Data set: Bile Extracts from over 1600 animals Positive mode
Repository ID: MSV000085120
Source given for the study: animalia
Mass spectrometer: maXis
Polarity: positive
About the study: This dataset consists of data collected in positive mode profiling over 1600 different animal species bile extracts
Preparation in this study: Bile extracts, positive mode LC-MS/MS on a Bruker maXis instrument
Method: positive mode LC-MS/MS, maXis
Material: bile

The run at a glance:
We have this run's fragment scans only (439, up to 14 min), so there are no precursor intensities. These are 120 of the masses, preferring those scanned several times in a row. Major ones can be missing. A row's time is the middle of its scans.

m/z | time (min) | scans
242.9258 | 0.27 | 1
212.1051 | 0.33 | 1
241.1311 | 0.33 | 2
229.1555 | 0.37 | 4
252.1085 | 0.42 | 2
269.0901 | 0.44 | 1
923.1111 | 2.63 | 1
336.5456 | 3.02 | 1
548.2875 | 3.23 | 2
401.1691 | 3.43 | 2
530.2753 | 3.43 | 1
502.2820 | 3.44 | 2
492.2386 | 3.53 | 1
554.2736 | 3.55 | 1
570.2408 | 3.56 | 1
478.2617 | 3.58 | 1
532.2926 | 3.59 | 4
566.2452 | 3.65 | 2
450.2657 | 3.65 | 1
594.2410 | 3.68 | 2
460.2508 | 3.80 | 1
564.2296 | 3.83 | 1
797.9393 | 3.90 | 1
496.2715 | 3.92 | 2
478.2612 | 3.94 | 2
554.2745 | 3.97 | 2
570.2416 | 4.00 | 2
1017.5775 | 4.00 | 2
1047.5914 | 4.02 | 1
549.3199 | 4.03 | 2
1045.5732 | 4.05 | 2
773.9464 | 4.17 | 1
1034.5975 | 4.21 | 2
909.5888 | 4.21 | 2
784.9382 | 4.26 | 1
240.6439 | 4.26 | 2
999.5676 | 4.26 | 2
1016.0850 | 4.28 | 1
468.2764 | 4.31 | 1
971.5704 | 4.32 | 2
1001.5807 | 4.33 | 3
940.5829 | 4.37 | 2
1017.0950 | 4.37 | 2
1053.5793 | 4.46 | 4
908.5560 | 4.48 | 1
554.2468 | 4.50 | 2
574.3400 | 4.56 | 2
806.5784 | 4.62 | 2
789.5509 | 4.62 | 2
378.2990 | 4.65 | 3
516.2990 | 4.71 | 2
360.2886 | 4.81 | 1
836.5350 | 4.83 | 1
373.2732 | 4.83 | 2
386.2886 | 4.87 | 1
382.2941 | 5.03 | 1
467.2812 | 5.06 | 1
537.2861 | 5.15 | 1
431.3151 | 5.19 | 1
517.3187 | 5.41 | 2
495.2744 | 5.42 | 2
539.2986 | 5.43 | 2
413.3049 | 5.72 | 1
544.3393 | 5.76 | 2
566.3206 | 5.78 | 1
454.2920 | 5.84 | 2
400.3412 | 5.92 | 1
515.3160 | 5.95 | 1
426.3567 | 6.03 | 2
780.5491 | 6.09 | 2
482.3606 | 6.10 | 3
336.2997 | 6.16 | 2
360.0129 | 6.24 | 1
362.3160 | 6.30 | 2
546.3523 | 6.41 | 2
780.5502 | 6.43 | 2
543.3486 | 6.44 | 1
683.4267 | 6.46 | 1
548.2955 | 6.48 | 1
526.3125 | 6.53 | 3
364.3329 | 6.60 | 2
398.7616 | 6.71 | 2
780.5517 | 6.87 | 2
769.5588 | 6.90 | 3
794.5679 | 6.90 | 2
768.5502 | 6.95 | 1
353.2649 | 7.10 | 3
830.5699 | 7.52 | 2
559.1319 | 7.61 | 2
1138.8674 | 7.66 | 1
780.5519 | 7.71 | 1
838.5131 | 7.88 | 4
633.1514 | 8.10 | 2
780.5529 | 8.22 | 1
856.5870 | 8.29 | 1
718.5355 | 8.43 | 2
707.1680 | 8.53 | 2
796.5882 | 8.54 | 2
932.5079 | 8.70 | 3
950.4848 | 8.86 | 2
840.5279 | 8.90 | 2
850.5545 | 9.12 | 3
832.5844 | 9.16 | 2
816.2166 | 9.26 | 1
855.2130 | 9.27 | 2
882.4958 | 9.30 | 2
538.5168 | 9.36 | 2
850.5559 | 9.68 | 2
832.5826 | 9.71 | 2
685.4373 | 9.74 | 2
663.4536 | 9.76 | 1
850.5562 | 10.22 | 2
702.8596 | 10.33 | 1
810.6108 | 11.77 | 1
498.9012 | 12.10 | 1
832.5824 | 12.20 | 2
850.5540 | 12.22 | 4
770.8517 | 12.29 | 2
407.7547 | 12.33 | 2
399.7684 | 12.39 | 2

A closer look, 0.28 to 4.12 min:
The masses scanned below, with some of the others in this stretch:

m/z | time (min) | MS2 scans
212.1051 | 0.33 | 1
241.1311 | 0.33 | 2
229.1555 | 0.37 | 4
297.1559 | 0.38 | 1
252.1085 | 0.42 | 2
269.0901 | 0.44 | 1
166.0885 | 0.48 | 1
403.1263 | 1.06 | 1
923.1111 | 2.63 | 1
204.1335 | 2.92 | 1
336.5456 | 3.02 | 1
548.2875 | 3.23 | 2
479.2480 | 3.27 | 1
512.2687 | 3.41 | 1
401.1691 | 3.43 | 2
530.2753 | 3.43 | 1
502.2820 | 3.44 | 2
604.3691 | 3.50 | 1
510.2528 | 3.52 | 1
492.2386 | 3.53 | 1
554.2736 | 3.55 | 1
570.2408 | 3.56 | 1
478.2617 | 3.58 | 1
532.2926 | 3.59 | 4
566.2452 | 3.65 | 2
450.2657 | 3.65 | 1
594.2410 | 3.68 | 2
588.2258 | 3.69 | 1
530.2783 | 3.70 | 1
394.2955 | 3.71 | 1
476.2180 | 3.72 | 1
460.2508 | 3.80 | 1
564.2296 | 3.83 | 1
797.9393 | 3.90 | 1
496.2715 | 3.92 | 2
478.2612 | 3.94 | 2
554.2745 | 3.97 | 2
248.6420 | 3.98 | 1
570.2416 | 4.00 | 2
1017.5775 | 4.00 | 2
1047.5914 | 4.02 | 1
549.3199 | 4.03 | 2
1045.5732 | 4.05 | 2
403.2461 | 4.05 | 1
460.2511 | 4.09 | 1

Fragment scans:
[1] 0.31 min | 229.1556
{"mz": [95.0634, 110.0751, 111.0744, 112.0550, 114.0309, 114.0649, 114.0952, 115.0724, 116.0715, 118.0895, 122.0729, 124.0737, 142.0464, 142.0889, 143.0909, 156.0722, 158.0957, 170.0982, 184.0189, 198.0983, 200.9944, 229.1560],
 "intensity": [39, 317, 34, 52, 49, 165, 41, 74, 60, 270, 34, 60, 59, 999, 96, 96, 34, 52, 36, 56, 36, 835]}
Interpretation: Best ion formula, uncertain: C11H21N2O3+. This scan alone may not settle the call. Some main peaks are unassigned, so the spectrum may be mixed.

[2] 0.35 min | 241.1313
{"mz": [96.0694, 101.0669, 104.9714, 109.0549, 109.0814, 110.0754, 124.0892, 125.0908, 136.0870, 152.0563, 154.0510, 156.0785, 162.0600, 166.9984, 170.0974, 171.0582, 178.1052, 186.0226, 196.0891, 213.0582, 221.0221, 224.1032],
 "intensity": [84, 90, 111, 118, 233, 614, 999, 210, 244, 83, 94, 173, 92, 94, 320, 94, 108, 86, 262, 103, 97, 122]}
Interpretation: Neutral losses: NH3 to 224.1032. Best ion formula, uncertain: C10H17N4O3+. This scan alone may not settle the call.

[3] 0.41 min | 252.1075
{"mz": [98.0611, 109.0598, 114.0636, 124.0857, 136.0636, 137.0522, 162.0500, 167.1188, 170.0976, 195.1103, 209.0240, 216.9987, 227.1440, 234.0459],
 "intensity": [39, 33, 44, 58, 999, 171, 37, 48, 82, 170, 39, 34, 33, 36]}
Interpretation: Likely formula C10H13N5O3 ([M+H]+, ion C10H14N5O3+). This scan alone may not settle the call.
Candidates for C10H13N5O3 [M+H]+, with the chance of each:
cordycepin, Nc1ncnc2c1ncn2C1OC(CO)CC1O (0.11)
5'-deoxyadenosine, CC1OC(n2cnc3c(N)ncnc32)C(O)C1O (0.03)
Oxetanocin A, Nc1ncnc2c1ncn2C1OC(CO)C1CO (0.03)
other (0.83)

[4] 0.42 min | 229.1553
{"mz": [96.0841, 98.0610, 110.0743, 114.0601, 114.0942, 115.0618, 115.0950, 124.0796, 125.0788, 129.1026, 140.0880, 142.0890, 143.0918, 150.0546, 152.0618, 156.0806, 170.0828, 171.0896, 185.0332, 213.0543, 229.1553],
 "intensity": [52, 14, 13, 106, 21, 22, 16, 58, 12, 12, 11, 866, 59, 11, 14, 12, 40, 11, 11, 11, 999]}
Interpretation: Composition C11H21N2O3+; not identified further. This scan alone may not settle the call.

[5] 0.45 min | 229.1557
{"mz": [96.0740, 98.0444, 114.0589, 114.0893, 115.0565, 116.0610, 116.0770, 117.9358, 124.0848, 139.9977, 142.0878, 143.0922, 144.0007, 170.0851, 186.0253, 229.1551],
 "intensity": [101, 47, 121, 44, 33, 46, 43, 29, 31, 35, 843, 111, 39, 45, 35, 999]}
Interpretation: Composition C11H21N2O3+; not identified further. This scan alone may not settle the call. Some main peaks are unassigned, so the spectrum may be mixed.

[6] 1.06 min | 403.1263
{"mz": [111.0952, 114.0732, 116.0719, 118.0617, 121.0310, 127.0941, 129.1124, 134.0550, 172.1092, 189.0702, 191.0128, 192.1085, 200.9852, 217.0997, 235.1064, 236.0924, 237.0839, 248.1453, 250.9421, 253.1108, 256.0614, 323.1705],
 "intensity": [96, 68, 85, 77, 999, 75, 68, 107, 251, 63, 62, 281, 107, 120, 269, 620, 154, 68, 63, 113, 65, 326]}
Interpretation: Neutral losses: SO3 to 323.1705. Fragments with one fitting formula: 116.0719 C5H10NO2+.

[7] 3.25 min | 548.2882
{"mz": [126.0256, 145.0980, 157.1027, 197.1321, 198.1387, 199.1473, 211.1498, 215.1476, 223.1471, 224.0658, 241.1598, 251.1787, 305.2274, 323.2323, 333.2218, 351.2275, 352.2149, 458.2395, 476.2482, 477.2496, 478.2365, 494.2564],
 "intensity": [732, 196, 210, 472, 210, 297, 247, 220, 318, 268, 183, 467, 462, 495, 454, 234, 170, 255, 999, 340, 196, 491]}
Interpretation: Neutral losses: 3 H2O to 494.2564. Peaks explained: 494.2564 C26H40NO6S+, 476.2482 C26H38NO5S+. Best ion formula, uncertain: C26H46NO9S+. Class: Steroids and steroid derivatives.

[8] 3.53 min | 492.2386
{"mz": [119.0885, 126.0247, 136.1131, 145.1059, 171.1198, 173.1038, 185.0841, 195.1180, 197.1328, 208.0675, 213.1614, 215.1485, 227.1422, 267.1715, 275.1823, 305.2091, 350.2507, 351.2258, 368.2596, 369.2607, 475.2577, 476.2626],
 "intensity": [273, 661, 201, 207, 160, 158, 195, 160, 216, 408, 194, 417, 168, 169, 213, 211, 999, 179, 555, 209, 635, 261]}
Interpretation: Fragments with one fitting formula: 136.1131 C9H14N+.

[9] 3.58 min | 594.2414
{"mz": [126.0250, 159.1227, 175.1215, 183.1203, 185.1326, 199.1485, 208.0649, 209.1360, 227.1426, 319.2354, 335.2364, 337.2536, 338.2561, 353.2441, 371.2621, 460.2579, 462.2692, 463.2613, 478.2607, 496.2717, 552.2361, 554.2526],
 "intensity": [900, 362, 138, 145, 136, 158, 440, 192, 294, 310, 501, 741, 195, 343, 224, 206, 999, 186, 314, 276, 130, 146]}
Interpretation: Best ion formula, uncertain: C26H44NO10S2+.

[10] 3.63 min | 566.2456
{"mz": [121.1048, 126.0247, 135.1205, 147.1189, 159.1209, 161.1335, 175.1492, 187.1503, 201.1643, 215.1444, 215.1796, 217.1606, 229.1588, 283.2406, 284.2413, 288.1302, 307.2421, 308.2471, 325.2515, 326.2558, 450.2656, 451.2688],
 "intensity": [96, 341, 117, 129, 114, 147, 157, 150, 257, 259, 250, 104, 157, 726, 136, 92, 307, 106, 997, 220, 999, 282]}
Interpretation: Likely formula C25H43NO9S2 ([M+H]+, ion C25H44NO9S2+). Class: Steroids and steroid derivatives.

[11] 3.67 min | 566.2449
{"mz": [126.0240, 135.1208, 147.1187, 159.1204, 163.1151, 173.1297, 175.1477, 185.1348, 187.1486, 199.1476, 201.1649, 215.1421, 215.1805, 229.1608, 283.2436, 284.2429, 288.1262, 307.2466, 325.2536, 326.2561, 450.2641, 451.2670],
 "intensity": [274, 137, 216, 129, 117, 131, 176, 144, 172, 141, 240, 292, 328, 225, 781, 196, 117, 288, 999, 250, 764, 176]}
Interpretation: Likely formula C25H43NO9S2 ([M+H]+, ion C25H44NO9S2+). Class: Steroids and steroid derivatives.

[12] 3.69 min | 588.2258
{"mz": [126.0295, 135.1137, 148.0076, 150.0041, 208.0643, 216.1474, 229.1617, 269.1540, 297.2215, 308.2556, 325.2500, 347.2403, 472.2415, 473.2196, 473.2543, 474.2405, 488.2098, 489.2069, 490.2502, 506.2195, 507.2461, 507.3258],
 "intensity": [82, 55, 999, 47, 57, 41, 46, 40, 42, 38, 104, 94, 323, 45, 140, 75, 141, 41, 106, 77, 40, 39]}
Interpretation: Appears at about the same time as scan 10, and the two masses fit one molecule, C25H43NO9S2, as [M+H]+ there and [M+Na]+ here. So this ion is probably C25H43NNaO9S2+.

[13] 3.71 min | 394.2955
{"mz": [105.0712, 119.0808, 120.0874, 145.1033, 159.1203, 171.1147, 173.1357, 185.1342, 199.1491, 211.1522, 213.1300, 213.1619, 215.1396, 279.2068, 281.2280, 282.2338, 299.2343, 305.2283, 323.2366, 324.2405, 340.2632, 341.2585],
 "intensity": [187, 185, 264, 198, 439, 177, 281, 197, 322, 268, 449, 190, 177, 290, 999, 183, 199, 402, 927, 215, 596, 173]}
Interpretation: Neutral losses: 3 H2O to 340.2632. Fragments: 340.2632 C23H34NO+, 323.2366 C23H31O+, 305.2283 C23H29+, 281.2280 C21H29+. Best ion formula, uncertain: C23H40NO4+. Class: Steroids and steroid derivatives.

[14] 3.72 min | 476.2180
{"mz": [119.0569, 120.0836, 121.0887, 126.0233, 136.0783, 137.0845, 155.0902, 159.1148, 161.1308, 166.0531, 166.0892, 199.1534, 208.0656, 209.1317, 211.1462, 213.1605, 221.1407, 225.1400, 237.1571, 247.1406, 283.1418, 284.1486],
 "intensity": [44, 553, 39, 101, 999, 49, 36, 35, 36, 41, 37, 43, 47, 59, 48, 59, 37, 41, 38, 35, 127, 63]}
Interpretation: Likely formula C27H29N3O5 ([M+H]+, ion C27H30N3O5+). Some main peaks are unassigned, so the spectrum may be mixed.

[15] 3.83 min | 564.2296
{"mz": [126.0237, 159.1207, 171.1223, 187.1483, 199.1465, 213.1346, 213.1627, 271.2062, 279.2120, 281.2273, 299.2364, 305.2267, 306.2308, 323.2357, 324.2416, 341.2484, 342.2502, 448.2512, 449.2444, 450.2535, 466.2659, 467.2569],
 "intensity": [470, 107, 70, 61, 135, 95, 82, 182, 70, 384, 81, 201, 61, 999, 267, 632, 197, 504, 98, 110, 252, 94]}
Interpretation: Tentative formulas, best first: C29H39KN3O4S+ 0.60. The first would be C29H39N3O4S as [M+K]+. Assuming C29H39KN3O4S+: fragment formulas: 466.2659 C27H36N3O4+, 299.2364 C21H31O+, 213.1627 C16H21+, 213.1346 C9H22KN2O+, 199.1465 C15H19+, 159.1207 C9H19S+.

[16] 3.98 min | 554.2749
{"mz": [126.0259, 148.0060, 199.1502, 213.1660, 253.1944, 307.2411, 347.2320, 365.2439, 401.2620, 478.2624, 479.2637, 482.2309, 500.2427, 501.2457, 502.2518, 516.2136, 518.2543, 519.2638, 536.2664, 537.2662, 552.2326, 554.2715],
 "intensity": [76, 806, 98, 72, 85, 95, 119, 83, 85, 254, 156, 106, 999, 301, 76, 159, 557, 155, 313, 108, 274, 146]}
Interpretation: Neutral losses: H2O to 536.2664, 2 H2O to 518.2543, 3 H2O to 500.2427. Fragments: 536.2664 C26H43NNaO7S+, 199.1502 C12H23S+, 148.0060 C4H6NO3S+. [M+Na]+ of C26H45NO8S; a weak lead is CC(CC(O)C(=O)NCCS(=O)(=O)O)C1CCC2C3C(O)CC4CC(O)CCC4(C)C3CC(O)C12C or something close to it.
Candidates for C26H45NO8S [M+Na]+, with the chance of each:
CC(CC(O)C(=O)NCCS(=O)(=O)O)C1CCC2C3C(O)CC4CC(O)CCC4(C)C3CC(O)C12C (0.39)
CC(CC(O)C(=O)NCCS(=O)(=O)O)C1CC(O)C2C3C(O)CC4CC(O)CCC4(C)C3CCC12C (0.05)
other (0.56)

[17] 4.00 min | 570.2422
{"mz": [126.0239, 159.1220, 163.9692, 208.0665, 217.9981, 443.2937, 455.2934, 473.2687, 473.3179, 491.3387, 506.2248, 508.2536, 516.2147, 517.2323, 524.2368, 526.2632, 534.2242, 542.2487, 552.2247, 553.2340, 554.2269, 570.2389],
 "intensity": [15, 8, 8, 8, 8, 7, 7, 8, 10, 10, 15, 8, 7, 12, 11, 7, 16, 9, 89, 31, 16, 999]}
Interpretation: Neutral losses: CO to 542.2487, 2 H2O to 534.2242, CH2O2 to 524.2368, CH2O2 + H2O to 506.2248.

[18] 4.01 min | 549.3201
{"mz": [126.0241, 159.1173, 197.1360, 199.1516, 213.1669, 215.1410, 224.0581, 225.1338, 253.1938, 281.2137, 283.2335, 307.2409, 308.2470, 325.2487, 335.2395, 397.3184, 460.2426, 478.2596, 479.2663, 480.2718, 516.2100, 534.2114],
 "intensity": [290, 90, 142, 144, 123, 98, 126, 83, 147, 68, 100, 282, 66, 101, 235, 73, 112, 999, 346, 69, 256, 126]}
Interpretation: Elutes with scan 16, and the two masses fit one molecule, C26H45NO8S, as [M+Na]+ there and [M+NH4]+ here. That would make the ion C26H49N2O8S+.
Candidates for C26H45NO8S [M+NH4]+, with the chance of each:
CC(CC(O)C(=O)NCCS(=O)(=O)O)C1CCC2C3C(O)CC4CC(O)CCC4(C)C3CC(O)C12C (0.11)
CC(CC(O)C(=O)NCCS(=O)(=O)O)C1CC(O)C2C3C(O)CC4CC(O)CCC4(C)C3CCC12C (0.03)
other (0.86)

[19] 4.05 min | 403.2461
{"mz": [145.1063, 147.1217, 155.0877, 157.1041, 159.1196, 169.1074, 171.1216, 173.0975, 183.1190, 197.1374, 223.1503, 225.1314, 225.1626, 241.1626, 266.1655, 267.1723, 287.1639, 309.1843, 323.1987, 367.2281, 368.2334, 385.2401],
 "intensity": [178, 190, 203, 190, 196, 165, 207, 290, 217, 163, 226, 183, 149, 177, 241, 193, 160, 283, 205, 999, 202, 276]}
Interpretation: Assigned product ions: 385.2401 C24H33O4+, 367.2281 C24H31O3+, 309.1843 C21H25O2+, 173.0975 C12H13O+. Best ion formula, uncertain: C24H35O5+.

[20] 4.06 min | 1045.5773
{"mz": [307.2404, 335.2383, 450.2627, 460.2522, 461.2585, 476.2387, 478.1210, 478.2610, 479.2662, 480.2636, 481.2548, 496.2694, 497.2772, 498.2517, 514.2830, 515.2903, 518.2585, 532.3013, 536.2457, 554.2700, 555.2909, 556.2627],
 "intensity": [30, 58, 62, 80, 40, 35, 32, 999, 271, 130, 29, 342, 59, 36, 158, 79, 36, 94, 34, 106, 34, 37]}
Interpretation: Best ion formula, uncertain: C52H89N2O15S2+. This ion alone may not settle the call.

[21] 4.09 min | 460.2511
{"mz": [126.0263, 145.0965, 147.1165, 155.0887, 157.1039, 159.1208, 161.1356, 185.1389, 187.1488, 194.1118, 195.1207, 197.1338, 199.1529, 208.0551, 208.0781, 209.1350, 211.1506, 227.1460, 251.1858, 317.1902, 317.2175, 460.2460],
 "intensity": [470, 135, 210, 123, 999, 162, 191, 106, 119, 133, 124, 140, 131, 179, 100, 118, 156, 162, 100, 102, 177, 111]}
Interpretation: Best ion formula, uncertain: C26H38NO4S+. Possibly formed in the source.

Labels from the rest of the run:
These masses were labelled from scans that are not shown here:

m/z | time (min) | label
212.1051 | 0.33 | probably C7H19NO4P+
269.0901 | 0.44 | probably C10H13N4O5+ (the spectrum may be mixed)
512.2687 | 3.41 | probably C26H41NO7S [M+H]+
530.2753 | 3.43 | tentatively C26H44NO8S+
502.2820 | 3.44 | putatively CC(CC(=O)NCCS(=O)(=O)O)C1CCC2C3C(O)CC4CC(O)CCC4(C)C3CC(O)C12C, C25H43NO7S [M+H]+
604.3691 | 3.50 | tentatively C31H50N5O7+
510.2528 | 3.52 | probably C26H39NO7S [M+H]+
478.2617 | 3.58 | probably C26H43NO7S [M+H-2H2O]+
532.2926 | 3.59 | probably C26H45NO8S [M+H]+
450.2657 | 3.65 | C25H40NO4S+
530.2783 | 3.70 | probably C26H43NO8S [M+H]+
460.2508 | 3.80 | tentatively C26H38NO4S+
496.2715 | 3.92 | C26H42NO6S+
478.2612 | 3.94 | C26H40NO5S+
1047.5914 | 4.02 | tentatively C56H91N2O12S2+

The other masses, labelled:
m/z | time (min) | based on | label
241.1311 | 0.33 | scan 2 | tentatively C10H17N4O3+
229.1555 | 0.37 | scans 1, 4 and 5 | tentatively C11H21N2O3+ (the spectrum may be mixed)
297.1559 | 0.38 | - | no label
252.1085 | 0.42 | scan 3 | probably C10H13N5O3 [M+H]+
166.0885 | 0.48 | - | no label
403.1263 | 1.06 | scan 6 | no label
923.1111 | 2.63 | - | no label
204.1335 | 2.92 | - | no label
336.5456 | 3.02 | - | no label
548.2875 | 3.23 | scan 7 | tentatively C26H46NO9S+
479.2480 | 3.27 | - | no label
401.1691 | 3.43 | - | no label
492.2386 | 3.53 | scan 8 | no label
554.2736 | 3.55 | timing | probably [M+Na]+ of the molecule that gives 532.2926 (C26H45NO8S)
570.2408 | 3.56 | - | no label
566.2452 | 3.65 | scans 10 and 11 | probably C25H43NO9S2 [M+H]+
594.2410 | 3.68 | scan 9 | tentatively C26H44NO10S2+
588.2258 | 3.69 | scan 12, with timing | probably [M+Na]+ of the molecule that gives 566.2452 (C25H43NO9S2)
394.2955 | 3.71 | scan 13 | tentatively C23H40NO4+
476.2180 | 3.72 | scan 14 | probably C27H29N3O5 [M+H]+ (the spectrum may be mixed)
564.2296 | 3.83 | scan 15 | no label
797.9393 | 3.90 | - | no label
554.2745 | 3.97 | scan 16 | tentatively CC(CC(O)C(=O)NCCS(=O)(=O)O)C1CCC2C3C(O)CC4CC(O)CCC4(C)C3CC(O)C12C or an isomer, C26H45NO8S [M+Na]+
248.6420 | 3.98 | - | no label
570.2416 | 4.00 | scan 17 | no label
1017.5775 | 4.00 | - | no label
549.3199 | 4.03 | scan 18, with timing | probably [M+NH4]+ of the molecule that gives 554.2745 (C26H45NO8S)
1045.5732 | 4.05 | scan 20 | tentatively C52H89N2O15S2+
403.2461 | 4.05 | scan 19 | tentatively C24H35O5+
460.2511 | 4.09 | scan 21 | tentatively C26H38NO4S+

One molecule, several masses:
- At 3.59 min, 2 masses probably come from one molecule, C26H45NO8S: 532.2926 [M+H]+ and 554.2736 [M+Na]+.
- At 3.65 min, 2 masses probably come from one molecule, C25H43NO9S2: 566.2452 [M+H]+ and 588.2258 [M+Na]+.
- At 3.97 min, 2 masses probably come from one molecule, tentatively CC(CC(O)C(=O)NCCS(=O)(=O)O)C1CCC2C3C(O)CC4CC(O)CCC4(C)C3CC(O)C12C or an isomer (C26H45NO8S): 554.2745 [M+Na]+ and 549.3199 [M+NH4]+.